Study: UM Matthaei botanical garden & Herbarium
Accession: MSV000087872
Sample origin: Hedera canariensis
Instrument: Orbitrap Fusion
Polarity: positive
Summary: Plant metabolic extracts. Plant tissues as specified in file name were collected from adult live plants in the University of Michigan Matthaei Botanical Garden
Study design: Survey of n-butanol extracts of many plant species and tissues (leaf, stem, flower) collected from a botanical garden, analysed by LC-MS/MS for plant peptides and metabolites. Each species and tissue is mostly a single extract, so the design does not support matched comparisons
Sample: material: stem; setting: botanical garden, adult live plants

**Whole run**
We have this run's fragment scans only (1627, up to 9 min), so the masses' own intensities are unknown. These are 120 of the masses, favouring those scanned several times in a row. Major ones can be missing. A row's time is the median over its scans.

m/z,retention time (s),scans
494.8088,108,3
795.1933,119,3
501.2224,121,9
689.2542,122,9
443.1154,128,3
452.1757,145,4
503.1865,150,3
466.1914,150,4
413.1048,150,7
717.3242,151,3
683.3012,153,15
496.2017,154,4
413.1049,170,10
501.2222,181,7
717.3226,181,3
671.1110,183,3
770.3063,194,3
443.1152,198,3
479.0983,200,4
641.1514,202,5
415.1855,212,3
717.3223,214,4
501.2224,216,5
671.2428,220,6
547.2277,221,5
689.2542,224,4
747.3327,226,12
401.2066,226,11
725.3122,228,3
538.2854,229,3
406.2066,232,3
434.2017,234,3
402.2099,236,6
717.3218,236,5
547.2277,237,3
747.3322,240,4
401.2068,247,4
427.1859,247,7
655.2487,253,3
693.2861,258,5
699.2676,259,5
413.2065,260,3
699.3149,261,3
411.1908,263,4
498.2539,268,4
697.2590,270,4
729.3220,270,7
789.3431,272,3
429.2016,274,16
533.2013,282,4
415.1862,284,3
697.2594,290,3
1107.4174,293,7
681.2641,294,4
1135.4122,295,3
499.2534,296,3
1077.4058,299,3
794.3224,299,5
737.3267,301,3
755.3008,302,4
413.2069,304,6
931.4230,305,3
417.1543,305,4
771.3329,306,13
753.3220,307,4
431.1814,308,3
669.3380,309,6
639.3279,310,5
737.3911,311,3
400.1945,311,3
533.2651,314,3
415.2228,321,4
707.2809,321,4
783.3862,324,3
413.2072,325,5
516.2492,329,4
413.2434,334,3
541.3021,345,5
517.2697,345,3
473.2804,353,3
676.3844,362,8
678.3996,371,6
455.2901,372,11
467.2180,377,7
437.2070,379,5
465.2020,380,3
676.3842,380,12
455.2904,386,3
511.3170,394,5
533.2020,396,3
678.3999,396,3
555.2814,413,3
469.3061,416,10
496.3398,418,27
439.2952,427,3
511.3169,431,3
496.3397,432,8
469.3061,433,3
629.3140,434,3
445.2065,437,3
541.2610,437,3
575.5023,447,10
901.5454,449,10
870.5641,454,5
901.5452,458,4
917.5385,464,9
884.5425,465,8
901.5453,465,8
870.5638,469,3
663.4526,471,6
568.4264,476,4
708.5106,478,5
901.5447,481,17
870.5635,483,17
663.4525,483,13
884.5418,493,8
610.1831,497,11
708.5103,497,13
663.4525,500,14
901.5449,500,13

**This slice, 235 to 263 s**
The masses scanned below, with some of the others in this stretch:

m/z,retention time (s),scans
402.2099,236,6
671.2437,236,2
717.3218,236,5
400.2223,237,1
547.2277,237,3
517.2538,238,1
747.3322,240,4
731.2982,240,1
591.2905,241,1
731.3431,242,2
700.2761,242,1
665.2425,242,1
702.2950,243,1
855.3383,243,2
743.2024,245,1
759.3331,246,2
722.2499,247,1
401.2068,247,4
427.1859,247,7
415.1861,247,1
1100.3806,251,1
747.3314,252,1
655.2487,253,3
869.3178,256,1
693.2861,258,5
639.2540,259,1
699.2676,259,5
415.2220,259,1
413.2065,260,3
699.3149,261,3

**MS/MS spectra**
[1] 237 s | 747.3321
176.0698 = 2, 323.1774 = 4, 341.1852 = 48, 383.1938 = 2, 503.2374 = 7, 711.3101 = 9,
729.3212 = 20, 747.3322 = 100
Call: Precursor loses H2O to 729.3212, 2 H2O to 711.3101.

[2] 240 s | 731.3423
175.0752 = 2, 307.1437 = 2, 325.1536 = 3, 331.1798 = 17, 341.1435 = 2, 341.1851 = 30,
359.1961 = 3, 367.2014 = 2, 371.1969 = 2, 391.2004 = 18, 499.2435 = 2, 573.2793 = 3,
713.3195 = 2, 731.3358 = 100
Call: No annotation.

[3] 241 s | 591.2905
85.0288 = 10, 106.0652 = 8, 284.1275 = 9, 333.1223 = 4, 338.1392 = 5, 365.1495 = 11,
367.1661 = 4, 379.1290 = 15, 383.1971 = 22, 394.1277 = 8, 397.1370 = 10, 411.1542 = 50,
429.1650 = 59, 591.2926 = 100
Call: By mass alone: 106.0652 C7H8N+.

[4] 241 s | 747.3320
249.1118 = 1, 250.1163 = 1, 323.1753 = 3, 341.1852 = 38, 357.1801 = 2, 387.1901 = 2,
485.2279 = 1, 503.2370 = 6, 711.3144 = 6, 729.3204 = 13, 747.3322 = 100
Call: Precursor loses H2O to 729.3204. Ranked ion formulas (unconfirmed): C37H51N2O14+, score 0.64. Top candidate: [M+H]+ of C37H50N2O14. Assuming C37H51N2O14+: peaks explained: 729.3204 C37H49N2O13+, 503.2370 C26H35N2O8+, 387.1901 C21H27N2O5+, 357.1801 C20H25N2O4+, 341.1852 C20H25N2O3+, 323.1753 C20H23N2O2+.

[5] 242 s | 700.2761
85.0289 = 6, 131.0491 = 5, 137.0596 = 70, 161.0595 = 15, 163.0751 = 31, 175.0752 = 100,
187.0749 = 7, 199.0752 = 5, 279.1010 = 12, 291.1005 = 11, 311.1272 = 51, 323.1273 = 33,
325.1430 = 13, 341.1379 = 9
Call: Tentative composition C30H47NNaO16+. Another ion of the same compound would help confirm this.
Fragment ions: 85.0289 = C4H5O2+; 131.0491 = C9H7O+; 137.0596 = C8H9O2+; 161.0595 = C10H9O2+; 163.0751 = C10H11O2+; 175.0752 = C11H11O2+; 187.0749 = C12H11O2+; 199.0752 = C13H11O2+; 279.1010 = C18H15O3+; 291.1005 = C19H15O3+; 311.1272 = C19H19O4+; 323.1273 = C20H19O4+; 325.1430 = C20H21O4+; 341.1379 = C20H21O5+

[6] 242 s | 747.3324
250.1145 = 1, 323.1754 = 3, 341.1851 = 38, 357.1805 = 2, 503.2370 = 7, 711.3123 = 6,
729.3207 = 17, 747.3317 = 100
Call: Precursor loses H2O to 729.3207, 2 H2O to 711.3123. Ranked ion formulas (unconfirmed): C37H51N2O14+, score 0.68. Top candidate: [M+H]+ of C37H50N2O14. Assuming C37H51N2O14+: assigned ions: 729.3207 C37H49N2O13+, 711.3123 C37H47N2O12+, 503.2370 C26H35N2O8+, 357.1805 C20H25N2O4+, 341.1851 C20H25N2O3+, 323.1754 C20H23N2O2+.

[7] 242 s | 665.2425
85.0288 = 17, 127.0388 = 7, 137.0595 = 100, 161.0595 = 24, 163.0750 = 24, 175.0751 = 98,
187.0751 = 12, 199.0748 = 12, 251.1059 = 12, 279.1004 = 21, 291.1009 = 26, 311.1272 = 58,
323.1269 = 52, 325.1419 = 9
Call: Composition C32H41O15+; not identified further. Class: 2-arylbenzofuran flavonoids.
Fragment ions: 85.0288 = C4H5O2+; 127.0388 = C6H7O3+; 137.0595 = C8H9O2+; 161.0595 = C10H9O2+; 163.0750 = C10H11O2+; 175.0751 = C11H11O2+; 187.0751 = C12H11O2+; 199.0748 = C13H11O2+; 251.1059 = C17H15O2+; 279.1004 = C18H15O3+; 291.1009 = C19H15O3+; 311.1272 = C19H19O4+; 323.1269 = C20H19O4+

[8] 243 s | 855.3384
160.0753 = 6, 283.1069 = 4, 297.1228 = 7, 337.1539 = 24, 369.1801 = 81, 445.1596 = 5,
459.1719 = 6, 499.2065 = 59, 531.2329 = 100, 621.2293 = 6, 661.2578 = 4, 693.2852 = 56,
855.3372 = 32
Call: Precursor loses C6H10O5 to 693.2852, C12H20O10 to 531.2329.

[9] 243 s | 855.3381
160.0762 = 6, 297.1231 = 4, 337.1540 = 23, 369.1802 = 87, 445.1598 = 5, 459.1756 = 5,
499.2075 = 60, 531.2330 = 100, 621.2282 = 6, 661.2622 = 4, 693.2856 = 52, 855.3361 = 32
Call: Precursor loses C6H10O5 to 693.2856, C12H20O10 to 531.2330.

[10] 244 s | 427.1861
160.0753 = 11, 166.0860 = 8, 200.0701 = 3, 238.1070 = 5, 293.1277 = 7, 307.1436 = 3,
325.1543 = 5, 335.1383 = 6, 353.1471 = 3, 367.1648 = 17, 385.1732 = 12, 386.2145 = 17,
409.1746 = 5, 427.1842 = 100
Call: C23H27N2O6+; most likely C23H26N2O6 as [M+H]+. No structure assigned.
Fragment ions: 160.0753 = C10H10NO+; 166.0860 = C9H12NO2+; 200.0701 = C12H10NO2+; 238.1070 = C12H16NO4+; 293.1277 = C18H17N2O2+; 307.1436 = C19H19N2O2+; 325.1543 = C19H21N2O3+; 335.1383 = C20H19N2O3+ (loss of C3H8O3); 367.1648 = C21H23N2O4+ (loss of C2H4O2); 409.1746 = C23H25N2O5+ (loss of H2O); 427.1842 = precursor

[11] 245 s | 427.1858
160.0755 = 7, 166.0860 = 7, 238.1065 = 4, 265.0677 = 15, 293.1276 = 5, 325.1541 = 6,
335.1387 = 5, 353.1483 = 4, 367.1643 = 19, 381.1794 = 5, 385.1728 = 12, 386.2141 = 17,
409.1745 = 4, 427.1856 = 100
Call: C23H27N2O6+; most likely C23H26N2O6 as [M+H]+. No structure assigned.
Fragment ions: 160.0755 = C10H10NO+; 166.0860 = C9H12NO2+; 238.1065 = C12H16NO4+; 293.1276 = C18H17N2O2+; 325.1541 = C19H21N2O3+; 335.1387 = C20H19N2O3+ (loss of C3H8O3); 353.1483 = C20H21N2O4+ (loss of C3H6O2); 367.1643 = C21H23N2O4+ (loss of C2H4O2); 381.1794 = C22H25N2O4+ (loss of CH2O2); 409.1745 = C23H25N2O5+ (loss of H2O); 427.1856 = precursor

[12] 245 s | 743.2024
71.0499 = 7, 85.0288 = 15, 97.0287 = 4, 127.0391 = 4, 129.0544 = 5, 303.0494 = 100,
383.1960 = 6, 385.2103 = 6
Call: Composition C32H39O20+; not identified further. Class: Flavonoids.
Fragment ions: 71.0499 = C4H7O+; 85.0288 = C4H5O2+; 97.0287 = C5H5O2+; 127.0391 = C6H7O3+; 129.0544 = C6H9O3+; 303.0494 = C15H11O7+

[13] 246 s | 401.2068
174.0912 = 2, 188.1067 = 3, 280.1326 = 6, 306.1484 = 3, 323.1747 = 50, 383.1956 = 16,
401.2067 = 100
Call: C22H29N2O5+; most likely C22H28N2O5 as [M+H]+. No structure assigned.
Fragment ions: 174.0912 = C11H12NO+; 188.1067 = C12H14NO+; 280.1326 = C18H18NO2+; 306.1484 = C20H20NO2+; 323.1747 = C20H23N2O2+ (loss of C2H6O3); 383.1956 = C22H27N2O4+ (loss of H2O); 401.2067 = precursor

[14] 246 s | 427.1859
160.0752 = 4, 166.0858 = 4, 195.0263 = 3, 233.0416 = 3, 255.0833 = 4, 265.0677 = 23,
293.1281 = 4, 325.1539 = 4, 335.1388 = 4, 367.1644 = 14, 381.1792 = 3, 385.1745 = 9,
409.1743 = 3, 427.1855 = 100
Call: C23H27N2O6+; most likely C23H26N2O6 as [M+H]+. No structure assigned.
Fragment ions: 160.0752 = C10H10NO+; 166.0858 = C9H12NO2+; 293.1281 = C18H17N2O2+; 325.1539 = C19H21N2O3+; 335.1388 = C20H19N2O3+ (loss of C3H8O3); 367.1644 = C21H23N2O4+ (loss of C2H4O2); 385.1745 = C21H25N2O5+ (loss of C2H2O); 409.1743 = C23H25N2O5+ (loss of H2O); 427.1855 = precursor

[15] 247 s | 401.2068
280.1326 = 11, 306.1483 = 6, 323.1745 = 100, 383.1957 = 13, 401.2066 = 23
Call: C22H29N2O5+; most likely C22H28N2O5 as [M+H]+. No structure assigned.
Fragment ions: 280.1326 = C18H18NO2+; 306.1483 = C20H20NO2+; 323.1745 = C20H23N2O2+ (loss of C2H6O3); 383.1957 = C22H27N2O4+ (loss of H2O); 401.2066 = precursor

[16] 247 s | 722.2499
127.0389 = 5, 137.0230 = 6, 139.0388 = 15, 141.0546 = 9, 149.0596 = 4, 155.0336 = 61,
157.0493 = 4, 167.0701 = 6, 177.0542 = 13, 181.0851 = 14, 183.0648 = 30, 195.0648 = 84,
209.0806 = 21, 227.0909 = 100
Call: Tentative composition C30H44NO19+. Another ion of the same compound would help confirm this.
Fragment ions: 127.0389 = C6H7O3+; 137.0230 = C7H5O3+; 139.0388 = C7H7O3+; 141.0546 = C7H9O3+; 155.0336 = C7H7O4+; 167.0701 = C9H11O3+; 177.0542 = C10H9O3+; 181.0851 = C10H13O3+; 183.0648 = C9H11O4+; 195.0648 = C10H11O4+; 209.0806 = C11H13O4+; 227.0909 = C11H15O5+

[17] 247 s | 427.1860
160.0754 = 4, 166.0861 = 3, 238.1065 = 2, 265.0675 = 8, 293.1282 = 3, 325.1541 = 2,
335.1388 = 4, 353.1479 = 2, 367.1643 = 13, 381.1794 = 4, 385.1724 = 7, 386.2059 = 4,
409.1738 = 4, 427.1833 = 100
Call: C23H27N2O6+; most likely C23H26N2O6 as [M+H]+. No structure assigned.
Fragment ions: 160.0754 = C10H10NO+; 166.0861 = C9H12NO2+; 238.1065 = C12H16NO4+; 293.1282 = C18H17N2O2+; 325.1541 = C19H21N2O3+; 335.1388 = C20H19N2O3+ (loss of C3H8O3); 367.1643 = C21H23N2O4+ (loss of C2H4O2); 381.1794 = C22H25N2O4+ (loss of CH2O2); 427.1833 = precursor

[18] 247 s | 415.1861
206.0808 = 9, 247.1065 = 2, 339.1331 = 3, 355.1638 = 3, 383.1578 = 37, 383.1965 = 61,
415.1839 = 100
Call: C22H27N2O6+; most likely C22H26N2O6 as [M+H]+. No structure assigned.

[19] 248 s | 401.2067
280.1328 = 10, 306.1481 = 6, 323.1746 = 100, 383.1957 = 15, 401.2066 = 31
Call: C22H29N2O5+; most likely C22H28N2O5 as [M+H]+. No structure assigned.
Fragment ions: 280.1328 = C18H18NO2+; 306.1481 = C20H20NO2+; 323.1746 = C20H23N2O2+ (loss of C2H6O3); 383.1957 = C22H27N2O4+ (loss of H2O); 401.2066 = precursor

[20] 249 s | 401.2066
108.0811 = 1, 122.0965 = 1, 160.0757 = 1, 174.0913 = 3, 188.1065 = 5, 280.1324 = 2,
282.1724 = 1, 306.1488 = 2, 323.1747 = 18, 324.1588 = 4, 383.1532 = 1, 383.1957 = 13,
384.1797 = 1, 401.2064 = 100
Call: C22H29N2O5+; most likely C22H28N2O5 as [M+H]+. No structure assigned.
Fragment ions: 174.0913 = C11H12NO+; 188.1065 = C12H14NO+; 280.1324 = C18H18NO2+; 306.1488 = C20H20NO2+; 323.1747 = C20H23N2O2+ (loss of C2H6O3); 324.1588 = C20H22NO3+ (loss of C2H7NO2); 383.1957 = C22H27N2O4+ (loss of H2O); 401.2064 = precursor

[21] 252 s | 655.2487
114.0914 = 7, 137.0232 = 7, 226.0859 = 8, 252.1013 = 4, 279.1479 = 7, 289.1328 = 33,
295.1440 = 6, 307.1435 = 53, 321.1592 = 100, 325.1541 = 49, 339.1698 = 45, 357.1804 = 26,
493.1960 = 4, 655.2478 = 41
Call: By mass alone: 114.0914 C6H12NO+. Ranked ion formulas (unconfirmed): C33H39N2O12+, score 0.16.

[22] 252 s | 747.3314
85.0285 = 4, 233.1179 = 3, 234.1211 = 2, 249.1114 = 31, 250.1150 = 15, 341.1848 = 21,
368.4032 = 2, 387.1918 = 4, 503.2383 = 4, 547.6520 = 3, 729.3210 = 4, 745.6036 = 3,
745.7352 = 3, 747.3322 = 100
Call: Precursor loses H2O to 729.3210. By mass alone: 85.0285 C4H5O2+. Ranked ion formulas (unconfirmed): C37H51N2O14+, score 0.20.

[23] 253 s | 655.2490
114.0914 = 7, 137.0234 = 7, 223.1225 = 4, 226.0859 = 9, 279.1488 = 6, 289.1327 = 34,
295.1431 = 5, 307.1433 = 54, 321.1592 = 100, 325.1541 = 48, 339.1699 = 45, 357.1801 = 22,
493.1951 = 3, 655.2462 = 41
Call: Ranked ion formulas (unconfirmed): C33H39N2O12+, score 0.61. Top candidate: [M+H]+ of C33H38N2O12. Assuming C33H39N2O12+: fragment formulas: 357.1801 C20H25N2O4+, 339.1699 C20H23N2O3+, 325.1541 C19H21N2O3+, 321.1592 C20H21N2O2+, 307.1433 C19H19N2O2+, 295.1431 C18H19N2O2+, 289.1327 C19H17N2O+, 279.1488 C18H19N2O+, 226.0859 C14H12NO2+, 137.0234 C7H5O3+, 114.0914 C6H12NO+.

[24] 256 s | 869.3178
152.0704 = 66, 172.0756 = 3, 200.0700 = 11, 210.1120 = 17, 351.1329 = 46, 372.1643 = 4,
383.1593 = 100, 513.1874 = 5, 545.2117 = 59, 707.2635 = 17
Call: Precursor loses C12H20O10 to 545.2117. By mass alone: 152.0704 C8H10NO2+.

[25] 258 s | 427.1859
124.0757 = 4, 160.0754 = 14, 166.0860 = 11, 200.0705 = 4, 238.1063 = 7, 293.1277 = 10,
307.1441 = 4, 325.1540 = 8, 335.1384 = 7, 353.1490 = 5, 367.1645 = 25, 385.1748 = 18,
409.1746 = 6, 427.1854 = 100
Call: C23H27N2O6+; most likely C23H26N2O6 as [M+H]+. No structure assigned.
Fragment ions: 124.0757 = C7H10NO+; 160.0754 = C10H10NO+; 166.0860 = C9H12NO2+; 200.0705 = C12H10NO2+; 238.1063 = C12H16NO4+; 293.1277 = C18H17N2O2+; 307.1441 = C19H19N2O2+; 325.1540 = C19H21N2O3+; 335.1384 = C20H19N2O3+ (loss of C3H8O3); 353.1490 = C20H21N2O4+ (loss of C3H6O2); 367.1645 = C21H23N2O4+ (loss of C2H4O2); 385.1748 = C21H25N2O5+ (loss of C2H2O); 409.1746 = C23H25N2O5+ (loss of H2O); 427.1854 = precursor

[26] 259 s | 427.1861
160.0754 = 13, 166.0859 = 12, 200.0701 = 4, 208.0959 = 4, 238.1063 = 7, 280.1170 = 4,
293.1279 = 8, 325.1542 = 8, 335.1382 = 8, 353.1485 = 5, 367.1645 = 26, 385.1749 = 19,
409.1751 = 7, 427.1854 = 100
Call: C23H27N2O6+; most likely C23H26N2O6 as [M+H]+. No structure assigned.
Fragment ions: 160.0754 = C10H10NO+; 166.0859 = C9H12NO2+; 200.0701 = C12H10NO2+; 208.0959 = C11H14NO3+; 238.1063 = C12H16NO4+; 280.1170 = C14H18NO5+; 293.1279 = C18H17N2O2+; 325.1542 = C19H21N2O3+; 335.1382 = C20H19N2O3+ (loss of C3H8O3); 353.1485 = C20H21N2O4+ (loss of C3H6O2); 367.1645 = C21H23N2O4+ (loss of C2H4O2); 385.1749 = C21H25N2O5+ (loss of C2H2O); 409.1751 = C23H25N2O5+ (loss of H2O); 427.1854 = precursor

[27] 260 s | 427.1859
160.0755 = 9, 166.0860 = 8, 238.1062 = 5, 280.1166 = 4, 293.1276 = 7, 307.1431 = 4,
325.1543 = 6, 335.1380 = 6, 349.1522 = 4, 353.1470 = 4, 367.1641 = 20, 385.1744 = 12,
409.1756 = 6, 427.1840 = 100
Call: C23H27N2O6+; most likely C23H26N2O6 as [M+H]+. No structure assigned.
Fragment ions: 160.0755 = C10H10NO+; 166.0860 = C9H12NO2+; 238.1062 = C12H16NO4+; 293.1276 = C18H17N2O2+; 307.1431 = C19H19N2O2+; 325.1543 = C19H21N2O3+; 335.1380 = C20H19N2O3+ (loss of C3H8O3); 349.1522 = C18H23NO6+•; 367.1641 = C21H23N2O4+ (loss of C2H4O2); 385.1744 = C21H25N2O5+ (loss of C2H2O); 409.1756 = C23H25N2O5+ (loss of H2O); 427.1840 = precursor

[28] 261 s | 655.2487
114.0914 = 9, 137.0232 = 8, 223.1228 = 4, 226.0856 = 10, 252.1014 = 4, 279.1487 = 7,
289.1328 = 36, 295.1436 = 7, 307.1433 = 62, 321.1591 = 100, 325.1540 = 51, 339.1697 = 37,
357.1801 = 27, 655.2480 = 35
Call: By mass alone: 114.0914 C6H12NO+. Ranked ion formulas (unconfirmed): C33H39N2O12+, score 0.23.

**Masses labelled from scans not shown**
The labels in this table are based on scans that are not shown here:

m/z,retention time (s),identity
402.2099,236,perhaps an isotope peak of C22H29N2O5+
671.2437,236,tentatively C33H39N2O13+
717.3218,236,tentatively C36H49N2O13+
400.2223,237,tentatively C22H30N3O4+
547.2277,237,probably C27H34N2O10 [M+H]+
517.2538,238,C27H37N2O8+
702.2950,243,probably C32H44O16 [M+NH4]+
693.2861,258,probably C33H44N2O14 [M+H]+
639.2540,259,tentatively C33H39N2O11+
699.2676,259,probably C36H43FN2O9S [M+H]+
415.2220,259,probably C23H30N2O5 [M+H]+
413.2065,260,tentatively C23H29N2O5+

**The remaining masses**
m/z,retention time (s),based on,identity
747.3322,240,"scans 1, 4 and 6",unknown
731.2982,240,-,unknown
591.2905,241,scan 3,unknown
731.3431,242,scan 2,unknown
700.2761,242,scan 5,tentatively C30H47NNaO16+
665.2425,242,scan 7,C32H41O15+
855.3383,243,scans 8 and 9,unknown
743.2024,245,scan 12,C32H39O20+
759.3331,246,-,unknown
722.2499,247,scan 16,tentatively C30H44NO19+
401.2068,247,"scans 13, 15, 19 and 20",probably C22H28N2O5 [M+H]+
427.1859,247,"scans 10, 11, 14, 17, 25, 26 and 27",probably C23H26N2O6 [M+H]+
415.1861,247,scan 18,probably C22H26N2O6 [M+H]+
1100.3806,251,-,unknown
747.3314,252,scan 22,unknown
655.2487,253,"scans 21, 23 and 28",unknown
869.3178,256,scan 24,unknown
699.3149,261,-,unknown